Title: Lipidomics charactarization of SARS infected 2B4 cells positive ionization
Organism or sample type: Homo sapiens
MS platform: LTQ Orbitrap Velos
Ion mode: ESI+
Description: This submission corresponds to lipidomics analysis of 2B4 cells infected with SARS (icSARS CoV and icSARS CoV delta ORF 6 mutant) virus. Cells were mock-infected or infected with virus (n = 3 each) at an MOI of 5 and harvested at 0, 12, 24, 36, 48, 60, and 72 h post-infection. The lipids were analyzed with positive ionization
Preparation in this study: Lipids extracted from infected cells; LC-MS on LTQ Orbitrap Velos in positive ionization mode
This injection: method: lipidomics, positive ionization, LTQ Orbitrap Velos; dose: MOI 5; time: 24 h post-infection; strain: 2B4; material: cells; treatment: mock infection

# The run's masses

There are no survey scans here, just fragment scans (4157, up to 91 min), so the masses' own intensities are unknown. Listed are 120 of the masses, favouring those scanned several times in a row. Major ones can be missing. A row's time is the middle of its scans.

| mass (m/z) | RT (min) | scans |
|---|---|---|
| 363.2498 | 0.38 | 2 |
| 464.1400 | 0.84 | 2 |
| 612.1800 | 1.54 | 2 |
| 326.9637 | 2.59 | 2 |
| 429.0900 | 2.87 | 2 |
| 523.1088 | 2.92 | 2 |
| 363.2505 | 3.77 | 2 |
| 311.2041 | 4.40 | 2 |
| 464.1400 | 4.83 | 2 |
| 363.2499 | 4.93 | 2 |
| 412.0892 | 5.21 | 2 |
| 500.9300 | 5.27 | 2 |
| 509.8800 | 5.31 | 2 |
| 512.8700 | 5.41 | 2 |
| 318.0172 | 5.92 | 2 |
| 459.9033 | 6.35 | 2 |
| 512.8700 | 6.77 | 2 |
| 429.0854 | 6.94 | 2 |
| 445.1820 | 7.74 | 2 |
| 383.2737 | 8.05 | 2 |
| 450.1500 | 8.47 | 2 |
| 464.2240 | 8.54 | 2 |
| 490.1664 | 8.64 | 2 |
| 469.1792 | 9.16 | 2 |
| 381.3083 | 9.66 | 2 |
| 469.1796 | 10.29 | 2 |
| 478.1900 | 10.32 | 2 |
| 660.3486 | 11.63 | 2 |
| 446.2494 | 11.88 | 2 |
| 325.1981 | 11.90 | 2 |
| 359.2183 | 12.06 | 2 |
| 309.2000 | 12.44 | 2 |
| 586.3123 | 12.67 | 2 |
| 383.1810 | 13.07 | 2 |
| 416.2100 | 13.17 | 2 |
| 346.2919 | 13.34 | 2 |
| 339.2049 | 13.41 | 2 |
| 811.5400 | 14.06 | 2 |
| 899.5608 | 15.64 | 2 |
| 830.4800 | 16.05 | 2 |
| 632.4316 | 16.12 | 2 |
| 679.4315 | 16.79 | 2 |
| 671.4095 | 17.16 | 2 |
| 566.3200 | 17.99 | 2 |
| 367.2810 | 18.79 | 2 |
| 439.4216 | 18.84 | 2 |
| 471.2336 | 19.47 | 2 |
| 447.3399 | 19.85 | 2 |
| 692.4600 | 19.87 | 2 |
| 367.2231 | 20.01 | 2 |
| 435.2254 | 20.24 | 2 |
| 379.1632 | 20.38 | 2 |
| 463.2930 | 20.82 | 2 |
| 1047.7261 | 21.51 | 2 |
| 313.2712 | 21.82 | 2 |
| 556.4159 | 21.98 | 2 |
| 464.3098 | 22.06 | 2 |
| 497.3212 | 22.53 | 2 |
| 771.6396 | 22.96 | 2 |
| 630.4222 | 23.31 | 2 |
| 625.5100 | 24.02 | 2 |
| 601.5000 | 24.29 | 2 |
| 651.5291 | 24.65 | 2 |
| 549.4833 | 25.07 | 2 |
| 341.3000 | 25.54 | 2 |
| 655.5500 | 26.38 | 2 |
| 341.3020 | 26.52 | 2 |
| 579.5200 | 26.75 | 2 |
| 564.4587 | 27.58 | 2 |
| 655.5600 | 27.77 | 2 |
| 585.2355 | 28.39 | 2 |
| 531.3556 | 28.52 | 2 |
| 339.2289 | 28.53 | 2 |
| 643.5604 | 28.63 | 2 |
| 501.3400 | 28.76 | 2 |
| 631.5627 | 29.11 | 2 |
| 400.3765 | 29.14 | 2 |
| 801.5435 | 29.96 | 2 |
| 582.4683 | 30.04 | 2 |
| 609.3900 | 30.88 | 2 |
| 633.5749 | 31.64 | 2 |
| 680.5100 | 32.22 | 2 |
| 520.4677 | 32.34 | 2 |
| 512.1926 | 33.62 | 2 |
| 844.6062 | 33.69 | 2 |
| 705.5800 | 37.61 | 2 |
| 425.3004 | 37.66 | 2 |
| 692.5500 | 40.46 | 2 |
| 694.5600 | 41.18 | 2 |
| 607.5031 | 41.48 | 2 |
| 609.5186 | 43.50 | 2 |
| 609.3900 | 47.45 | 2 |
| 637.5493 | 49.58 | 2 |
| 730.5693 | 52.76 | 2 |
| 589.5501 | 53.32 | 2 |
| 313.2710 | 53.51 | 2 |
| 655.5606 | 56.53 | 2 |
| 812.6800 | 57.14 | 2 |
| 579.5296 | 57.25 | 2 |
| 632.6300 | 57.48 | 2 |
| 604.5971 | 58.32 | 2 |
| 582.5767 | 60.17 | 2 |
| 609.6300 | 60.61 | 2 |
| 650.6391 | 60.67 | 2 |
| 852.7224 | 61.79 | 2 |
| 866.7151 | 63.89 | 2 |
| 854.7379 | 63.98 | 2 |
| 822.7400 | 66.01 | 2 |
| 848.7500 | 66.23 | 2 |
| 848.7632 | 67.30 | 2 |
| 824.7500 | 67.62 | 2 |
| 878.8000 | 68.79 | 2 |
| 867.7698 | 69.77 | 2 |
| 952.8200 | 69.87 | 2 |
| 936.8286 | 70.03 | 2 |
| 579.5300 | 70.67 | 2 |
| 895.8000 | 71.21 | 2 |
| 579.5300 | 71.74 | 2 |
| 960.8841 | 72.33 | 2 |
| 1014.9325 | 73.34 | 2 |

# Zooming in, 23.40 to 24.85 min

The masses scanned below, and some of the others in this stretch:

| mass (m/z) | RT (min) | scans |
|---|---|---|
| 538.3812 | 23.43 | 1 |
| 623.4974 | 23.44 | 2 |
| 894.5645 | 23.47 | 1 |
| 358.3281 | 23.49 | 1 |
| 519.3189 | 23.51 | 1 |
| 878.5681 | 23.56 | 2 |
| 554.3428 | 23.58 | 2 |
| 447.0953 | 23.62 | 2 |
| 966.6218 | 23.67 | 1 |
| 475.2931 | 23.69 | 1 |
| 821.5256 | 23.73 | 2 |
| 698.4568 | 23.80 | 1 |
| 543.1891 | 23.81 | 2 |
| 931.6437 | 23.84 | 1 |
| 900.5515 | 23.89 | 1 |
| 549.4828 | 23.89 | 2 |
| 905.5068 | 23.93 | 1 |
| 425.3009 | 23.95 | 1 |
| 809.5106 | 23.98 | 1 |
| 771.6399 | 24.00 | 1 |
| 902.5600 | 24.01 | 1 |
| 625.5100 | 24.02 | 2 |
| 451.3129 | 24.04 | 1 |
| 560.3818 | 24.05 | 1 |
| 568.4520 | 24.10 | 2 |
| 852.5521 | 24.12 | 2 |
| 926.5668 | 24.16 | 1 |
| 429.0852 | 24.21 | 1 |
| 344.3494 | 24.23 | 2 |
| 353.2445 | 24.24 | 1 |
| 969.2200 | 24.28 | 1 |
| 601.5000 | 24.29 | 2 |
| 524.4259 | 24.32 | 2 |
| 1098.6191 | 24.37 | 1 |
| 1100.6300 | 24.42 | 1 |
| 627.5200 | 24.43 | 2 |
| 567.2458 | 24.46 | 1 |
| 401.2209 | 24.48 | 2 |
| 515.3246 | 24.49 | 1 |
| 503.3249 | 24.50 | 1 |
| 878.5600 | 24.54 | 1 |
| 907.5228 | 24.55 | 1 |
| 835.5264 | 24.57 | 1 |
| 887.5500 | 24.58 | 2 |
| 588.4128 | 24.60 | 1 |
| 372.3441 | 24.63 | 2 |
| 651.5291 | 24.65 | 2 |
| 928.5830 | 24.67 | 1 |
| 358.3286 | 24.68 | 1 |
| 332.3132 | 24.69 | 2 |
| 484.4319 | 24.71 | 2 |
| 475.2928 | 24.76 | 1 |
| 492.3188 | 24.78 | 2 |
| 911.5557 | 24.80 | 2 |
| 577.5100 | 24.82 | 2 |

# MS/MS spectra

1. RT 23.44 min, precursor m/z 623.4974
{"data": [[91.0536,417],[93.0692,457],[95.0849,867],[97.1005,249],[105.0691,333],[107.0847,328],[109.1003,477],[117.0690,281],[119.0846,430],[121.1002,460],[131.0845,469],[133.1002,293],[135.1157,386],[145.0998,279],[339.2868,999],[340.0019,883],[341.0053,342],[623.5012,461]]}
Ion C41H67O4+, likely [M+H-H2O]+ of C41H68O5; structure open. (p = 0.94). Class: Glycerolipids.
Peak assignments:
- m/z 91.0536 C7H7+
- m/z 93.0692 C7H9+
- m/z 95.0849 C7H11+
- m/z 97.1005 C7H13+
- m/z 105.0691 C8H9+
- m/z 107.0847 C8H11+
- m/z 109.1003 C8H13+
- m/z 117.0690 C9H9+
- m/z 119.0846 C9H11+
- m/z 121.1002 C9H13+
- m/z 131.0845 C10H11+
- m/z 133.1002 C10H13+
- m/z 135.1157 C10H15+
- m/z 145.0998 C11H13+
- m/z 339.2868 C21H39O3+
- m/z 623.5012 C41H67O4+ (precursor)

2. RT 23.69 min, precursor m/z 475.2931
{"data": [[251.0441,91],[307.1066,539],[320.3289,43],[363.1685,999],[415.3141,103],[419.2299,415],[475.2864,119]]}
Ion C28H44O4P+, likely [M+H]+ of C28H43O4P; structure open. (p = 0.98). Class: Organic phosphoric acids and derivatives.
Peak assignments:
- m/z 251.0441 C12H12O4P+
- m/z 307.1066 C16H20O4P+ (loss of C12H24)
- m/z 363.1685 C20H28O4P+ (loss of C8H16)
- m/z 419.2299 C24H36O4P+ (loss of C4H8)
Structure candidates for C28H43O4P [M+H]+, most likely first:
- 35% bis(2,4-ditert-butylphenyl) hydrogen phosphate, CC(C)(C)c1ccc(OP(=O)(O)Oc2ccc(C(C)(C)C)cc2C(C)(C)C)c(C(C)(C)C)c1
- 65% none of these

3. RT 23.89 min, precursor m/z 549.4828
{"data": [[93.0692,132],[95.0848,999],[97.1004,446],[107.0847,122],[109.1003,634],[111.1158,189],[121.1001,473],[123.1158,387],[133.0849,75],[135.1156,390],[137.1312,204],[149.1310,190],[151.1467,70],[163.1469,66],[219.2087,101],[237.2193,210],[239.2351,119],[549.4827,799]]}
Composition C35H65O4+; not identified further. (p = 0.99). Class: Glycerolipids.
Peak assignments:
- m/z 93.0692 C7H9+
- m/z 95.0848 C7H11+
- m/z 97.1004 C7H13+
- m/z 107.0847 C8H11+
- m/z 109.1003 C8H13+
- m/z 111.1158 C8H15+
- m/z 121.1001 C9H13+
- m/z 123.1158 C9H15+
- m/z 135.1156 C10H15+
- m/z 137.1312 C10H17+
- m/z 149.1310 C11H17+
- m/z 151.1467 C11H19+
- m/z 163.1469 C12H19+
- m/z 219.2087 C16H27+
- m/z 237.2193 C16H29O+
- m/z 239.2351 C16H31O+
- m/z 549.4827 C35H65O4+ (precursor)

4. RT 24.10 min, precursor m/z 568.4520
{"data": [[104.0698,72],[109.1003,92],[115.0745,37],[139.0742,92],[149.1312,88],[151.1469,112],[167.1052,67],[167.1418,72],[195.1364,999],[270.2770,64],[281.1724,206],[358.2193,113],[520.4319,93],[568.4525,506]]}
Tentative composition C33H62NO6+. (p = 0.54).
Peak assignments:
- m/z 104.0698 C4H10NO2+
- m/z 109.1003 C8H13+
- m/z 139.0742 C8H11O2+
- m/z 149.1312 C11H17+
- m/z 151.1469 C11H19+
- m/z 167.1052 C10H15O2+
- m/z 167.1418 C11H19O+
- m/z 195.1364 C12H19O2+
- m/z 270.2770 C17H36NO+
- m/z 281.1724 C16H25O4+
- m/z 358.2193 C18H32NO6+
- m/z 520.4319 C32H58NO4+ (loss of CH4O2)
- m/z 568.4525 C33H62NO6+ (precursor)

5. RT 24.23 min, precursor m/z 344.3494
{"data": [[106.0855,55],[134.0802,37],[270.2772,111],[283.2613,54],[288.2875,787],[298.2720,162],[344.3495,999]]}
Composition C21H46NO2+; not identified further. (p = 0.97).
Peak assignments:
- m/z 270.2772 C17H36NO+ (loss of C4H10O)
- m/z 288.2875 C17H38NO2+ (loss of C4H8)
- m/z 344.3495 C21H46NO2+ (precursor)

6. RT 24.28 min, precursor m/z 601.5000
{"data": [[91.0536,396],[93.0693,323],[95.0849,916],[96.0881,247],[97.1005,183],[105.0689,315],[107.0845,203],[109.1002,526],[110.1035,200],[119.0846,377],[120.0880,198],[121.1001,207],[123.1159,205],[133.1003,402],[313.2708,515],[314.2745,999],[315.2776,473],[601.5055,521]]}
Low-mass fragments fit 133.1003 C10H13+, 123.1159 C9H15+, 121.1001 C9H13+, 119.0846 C9H11+, 109.1002 C8H13+, 107.0845 C8H11+, 105.0689 C8H9+, 97.1005 C7H13+, 95.0849 C7H11+, 93.0693 C7H9+, 91.0536 C7H7+.

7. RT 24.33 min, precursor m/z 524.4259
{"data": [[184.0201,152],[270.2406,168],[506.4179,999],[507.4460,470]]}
Tentative composition C31H58NO5+. A better scan would help confirm this. (p = 0.76).
Peak assignments:
- m/z 270.2406 C16H32NO2+
- m/z 506.4179 C31H56NO4+ (loss of H2O)

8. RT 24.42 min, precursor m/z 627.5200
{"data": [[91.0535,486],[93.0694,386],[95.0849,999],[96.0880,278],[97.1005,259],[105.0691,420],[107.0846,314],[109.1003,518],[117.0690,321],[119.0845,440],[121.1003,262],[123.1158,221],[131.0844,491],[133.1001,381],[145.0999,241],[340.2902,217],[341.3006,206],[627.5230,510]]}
Low-mass fragments fit 145.0999 C11H13+, 133.1001 C10H13+, 131.0844 C10H11+, 123.1158 C9H15+, 121.1003 C9H13+, 119.0845 C9H11+, 117.0690 C9H9+, 109.1003 C8H13+, 107.0846 C8H11+, 105.0691 C8H9+, 97.1005 C7H13+, 95.0849 C7H11+, 93.0694 C7H9+, 91.0535 C7H7+.

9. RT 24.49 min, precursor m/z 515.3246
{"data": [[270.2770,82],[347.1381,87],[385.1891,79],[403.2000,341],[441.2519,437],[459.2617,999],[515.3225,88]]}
Tentative composition C31H48O4P+. (p = 0.57).
Peak assignments:
- m/z 347.1381 C19H24O4P+ (loss of C12H24)
- m/z 385.1891 C23H30O3P+ (loss of C8H18O)
- m/z 403.2000 C23H32O4P+ (loss of C8H16)
- m/z 441.2519 C27H38O3P+ (loss of C4H10O)
- m/z 459.2617 C27H40O4P+ (loss of C4H8)
- m/z 515.3225 C31H48O4P+ (precursor)

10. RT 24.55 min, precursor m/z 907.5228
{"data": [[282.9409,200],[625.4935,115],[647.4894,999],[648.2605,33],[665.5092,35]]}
Ion C47H81NaO13P+, likely [M+Na]+ of C47H81O13P; structure open. A better scan would help confirm this. (p = 0.73)

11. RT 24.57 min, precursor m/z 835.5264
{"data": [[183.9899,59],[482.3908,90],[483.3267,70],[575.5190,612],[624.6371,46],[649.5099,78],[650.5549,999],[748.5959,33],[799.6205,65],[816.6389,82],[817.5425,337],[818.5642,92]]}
Tentative composition C48H76NaO10+.

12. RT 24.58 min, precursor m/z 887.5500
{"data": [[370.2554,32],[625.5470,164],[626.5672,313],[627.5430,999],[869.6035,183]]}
A weak lead: PI 38:5, C47H81O13P, [M+H]+. What was isolated is the M+2 isotope of that ion. (p = 0.57)

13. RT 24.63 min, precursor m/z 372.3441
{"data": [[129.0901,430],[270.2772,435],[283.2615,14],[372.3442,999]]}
Tentative composition C22H46NO3+. (p = 0.88).
Peak assignments:
- m/z 129.0901 C7H13O2+
- m/z 270.2772 C17H36NO+ (loss of C5H10O2)
- m/z 372.3442 C22H46NO3+ (precursor)

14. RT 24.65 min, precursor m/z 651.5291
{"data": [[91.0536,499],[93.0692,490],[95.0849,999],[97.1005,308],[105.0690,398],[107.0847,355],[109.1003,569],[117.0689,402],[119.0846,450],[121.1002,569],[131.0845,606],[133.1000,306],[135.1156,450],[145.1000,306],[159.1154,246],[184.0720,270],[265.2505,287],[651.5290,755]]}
Ion C43H71O4+, likely [M+H-H2O]+ of C43H72O5; structure open. (p = 0.90). Class: Glycerolipids.
Peak assignments:
- m/z 91.0536 C7H7+
- m/z 93.0692 C7H9+
- m/z 95.0849 C7H11+
- m/z 97.1005 C7H13+
- m/z 105.0690 C8H9+
- m/z 107.0847 C8H11+
- m/z 109.1003 C8H13+
- m/z 117.0689 C9H9+
- m/z 119.0846 C9H11+
- m/z 121.1002 C9H13+
- m/z 131.0845 C10H11+
- m/z 133.1000 C10H13+
- m/z 135.1156 C10H15+
- m/z 145.1000 C11H13+
- m/z 159.1154 C12H15+
- m/z 265.2505 C18H33O+
- m/z 651.5290 C43H71O4+ (precursor)

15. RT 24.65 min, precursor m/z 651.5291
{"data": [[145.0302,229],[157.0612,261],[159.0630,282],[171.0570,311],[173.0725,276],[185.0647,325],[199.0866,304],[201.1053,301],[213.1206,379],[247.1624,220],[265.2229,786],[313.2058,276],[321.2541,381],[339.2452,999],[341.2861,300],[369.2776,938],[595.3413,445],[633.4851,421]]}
Tentative composition C43H71O4+. A better scan would help confirm this. Much of the strong signal is not assigned to this ion.

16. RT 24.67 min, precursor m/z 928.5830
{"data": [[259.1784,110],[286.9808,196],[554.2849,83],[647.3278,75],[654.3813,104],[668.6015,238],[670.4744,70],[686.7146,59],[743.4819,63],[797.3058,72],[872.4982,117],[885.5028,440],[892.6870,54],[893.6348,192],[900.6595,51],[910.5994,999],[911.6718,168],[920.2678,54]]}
Tentative composition C49H87NO13P+. Much of the strong signal is not assigned to this ion.

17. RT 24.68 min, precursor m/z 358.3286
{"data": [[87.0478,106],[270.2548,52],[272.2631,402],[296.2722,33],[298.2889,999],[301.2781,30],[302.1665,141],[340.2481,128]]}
Composition C21H44NO3+; not identified further. A better scan would help confirm this.

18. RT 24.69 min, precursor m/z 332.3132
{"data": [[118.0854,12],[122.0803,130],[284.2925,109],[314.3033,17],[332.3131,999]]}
Tentative composition C19H42NO3+. (p = 0.62).
Peak assignments:
- m/z 118.0854 C5H12NO2+
- m/z 122.0803 C4H12NO3+
- m/z 284.2925 C18H38NO+ (loss of CH4O2)
- m/z 314.3033 C19H40NO2+ (loss of H2O)
- m/z 332.3131 C19H42NO3+ (precursor)

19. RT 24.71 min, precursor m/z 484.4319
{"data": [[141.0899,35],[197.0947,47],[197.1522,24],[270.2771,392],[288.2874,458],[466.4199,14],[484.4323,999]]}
Tentative composition C29H58NO4+. (p = 0.82).
Peak assignments:
- m/z 141.0899 C8H13O2+
- m/z 197.1522 C12H21O2+
- m/z 270.2771 C17H36NO+
- m/z 288.2874 C17H38NO2+ (loss of C12H20O2)
- m/z 484.4323 C29H58NO4+ (precursor)

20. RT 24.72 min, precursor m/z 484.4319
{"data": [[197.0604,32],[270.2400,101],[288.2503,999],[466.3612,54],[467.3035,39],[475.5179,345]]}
Tentative composition C29H58NO4+. A better scan would help confirm this. (p = 0.80).
Peak assignments:
- m/z 270.2400 C16H32NO2+
- m/z 288.2503 C16H34NO3+ (loss of C13H24O)

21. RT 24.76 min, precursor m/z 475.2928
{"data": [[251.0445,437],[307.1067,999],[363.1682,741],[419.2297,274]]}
Ion C28H44O4P+, likely [M+H]+ of C28H43O4P; structure open. (p = 0.99). Class: Organic phosphoric acids and derivatives.
Peak assignments:
- m/z 251.0445 C12H12O4P+
- m/z 307.1067 C16H20O4P+ (loss of C12H24)
- m/z 363.1682 C20H28O4P+ (loss of C8H16)
- m/z 419.2297 C24H36O4P+ (loss of C4H8)
Structure candidates for C28H43O4P [M+H]+, most likely first:
- 35% bis(2,4-ditert-butylphenyl) hydrogen phosphate, CC(C)(C)c1ccc(OP(=O)(O)Oc2ccc(C(C)(C)C)cc2C(C)(C)C)c(C(C)(C)C)c1
- 65% none of these

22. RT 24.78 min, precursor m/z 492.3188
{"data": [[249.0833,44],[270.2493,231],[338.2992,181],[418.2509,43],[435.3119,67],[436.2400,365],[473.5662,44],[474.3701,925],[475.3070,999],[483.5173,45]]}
Tentative composition C28H47NO4P+. This ion alone may not settle the call. Much of the strong signal is not assigned to this ion.

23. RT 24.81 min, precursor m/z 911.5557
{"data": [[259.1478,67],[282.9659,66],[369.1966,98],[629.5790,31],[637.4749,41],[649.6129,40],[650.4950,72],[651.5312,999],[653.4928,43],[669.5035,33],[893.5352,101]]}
Ion C49H84O13P+, likely [M+H]+ of C49H83O13P; structure open. (p = 0.74). Class: Glycerophospholipids.
Peak assignments:
- m/z 651.5312 C43H71O4+
- m/z 653.4928 C38H69O8+

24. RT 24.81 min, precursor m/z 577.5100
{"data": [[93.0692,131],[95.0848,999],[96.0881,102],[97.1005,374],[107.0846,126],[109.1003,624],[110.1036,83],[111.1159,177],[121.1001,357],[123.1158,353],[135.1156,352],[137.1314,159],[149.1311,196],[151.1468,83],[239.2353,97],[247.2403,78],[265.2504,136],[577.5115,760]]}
Low-mass fragments fit 151.1468 C11H19+, 149.1311 C11H17+, 137.1314 C10H17+, 135.1156 C10H15+, 123.1158 C9H15+, 121.1001 C9H13+, 111.1159 C8H15+, 109.1003 C8H13+, 107.0846 C8H11+, 97.1005 C7H13+, 95.0848 C7H11+, 93.0692 C7H9+. Ranked ion formulas (unconfirmed): C32H69N2O6+, score 0.44.

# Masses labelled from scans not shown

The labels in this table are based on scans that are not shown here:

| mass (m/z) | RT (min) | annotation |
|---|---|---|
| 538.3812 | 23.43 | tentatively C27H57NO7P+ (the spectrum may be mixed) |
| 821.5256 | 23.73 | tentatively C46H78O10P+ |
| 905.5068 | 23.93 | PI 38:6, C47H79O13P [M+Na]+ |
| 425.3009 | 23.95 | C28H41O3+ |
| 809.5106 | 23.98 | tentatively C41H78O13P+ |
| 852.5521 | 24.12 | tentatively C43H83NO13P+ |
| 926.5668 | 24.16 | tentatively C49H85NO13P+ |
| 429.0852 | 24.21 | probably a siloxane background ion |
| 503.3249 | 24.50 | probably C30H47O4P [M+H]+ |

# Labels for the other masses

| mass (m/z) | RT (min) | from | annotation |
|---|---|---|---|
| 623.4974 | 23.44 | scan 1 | probably C41H68O5 [M+H-H2O]+ |
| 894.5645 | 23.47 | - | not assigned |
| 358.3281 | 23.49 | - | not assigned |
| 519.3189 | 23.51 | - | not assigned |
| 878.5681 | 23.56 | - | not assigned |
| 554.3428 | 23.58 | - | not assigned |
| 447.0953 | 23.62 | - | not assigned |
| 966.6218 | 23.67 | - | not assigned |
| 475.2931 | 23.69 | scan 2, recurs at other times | probably C28H43O4P [M+H]+ (perhaps background, or a peak's tail) |
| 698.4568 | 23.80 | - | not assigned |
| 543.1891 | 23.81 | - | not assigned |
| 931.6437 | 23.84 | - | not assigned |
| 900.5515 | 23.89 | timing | probably [M+NH4]+ of the molecule that gives 905.5068 (PI 38:6) |
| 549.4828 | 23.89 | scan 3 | C35H65O4+ |
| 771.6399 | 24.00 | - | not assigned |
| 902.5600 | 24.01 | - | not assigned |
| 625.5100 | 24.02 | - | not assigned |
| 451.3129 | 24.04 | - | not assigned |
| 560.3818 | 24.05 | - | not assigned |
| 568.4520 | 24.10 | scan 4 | tentatively C33H62NO6+ |
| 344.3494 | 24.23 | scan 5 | C21H46NO2+ |
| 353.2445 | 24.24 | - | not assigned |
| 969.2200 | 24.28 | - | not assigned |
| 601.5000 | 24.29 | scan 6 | not assigned |
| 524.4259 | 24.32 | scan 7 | tentatively C31H58NO5+ |
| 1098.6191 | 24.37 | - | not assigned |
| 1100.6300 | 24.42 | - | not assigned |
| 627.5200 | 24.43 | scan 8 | not assigned |
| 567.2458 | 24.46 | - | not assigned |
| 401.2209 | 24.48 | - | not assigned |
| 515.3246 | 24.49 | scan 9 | tentatively C31H48O4P+ |
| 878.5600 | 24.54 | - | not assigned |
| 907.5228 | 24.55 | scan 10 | probably C47H81O13P [M+Na]+ |
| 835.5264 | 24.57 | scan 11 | tentatively C48H76NaO10+ |
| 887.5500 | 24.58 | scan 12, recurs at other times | perhaps an isotope peak of C47H82O13P+ (perhaps background, or a peak's tail) |
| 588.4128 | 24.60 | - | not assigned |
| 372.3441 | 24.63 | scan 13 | tentatively C22H46NO3+ |
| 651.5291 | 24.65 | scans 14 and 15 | probably C43H72O5 [M+H-H2O]+ |
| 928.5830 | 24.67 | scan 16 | tentatively C49H87NO13P+ (the spectrum may be mixed) |
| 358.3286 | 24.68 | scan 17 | probably C21H44NO3+ |
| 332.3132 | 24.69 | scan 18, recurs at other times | tentatively C19H42NO3+ (perhaps background, or a peak's tail) |
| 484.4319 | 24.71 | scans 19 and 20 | tentatively C29H58NO4+ |
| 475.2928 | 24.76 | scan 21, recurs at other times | probably C28H43O4P [M+H]+ (perhaps background, or a peak's tail) |
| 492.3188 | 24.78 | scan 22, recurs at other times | tentatively C28H47NO4P+ (the spectrum may be mixed) (perhaps background, or a peak's tail) |
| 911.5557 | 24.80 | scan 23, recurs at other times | probably C49H83O13P [M+H]+ (perhaps background, or a peak's tail) |
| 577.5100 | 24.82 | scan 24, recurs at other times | not assigned (perhaps background, or a peak's tail) |

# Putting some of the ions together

- At 23.93 min, 2 masses probably come from one molecule, PI 38:6 (C47H79O13P): 905.5068 [M+Na]+ and 900.5515 [M+NH4]+.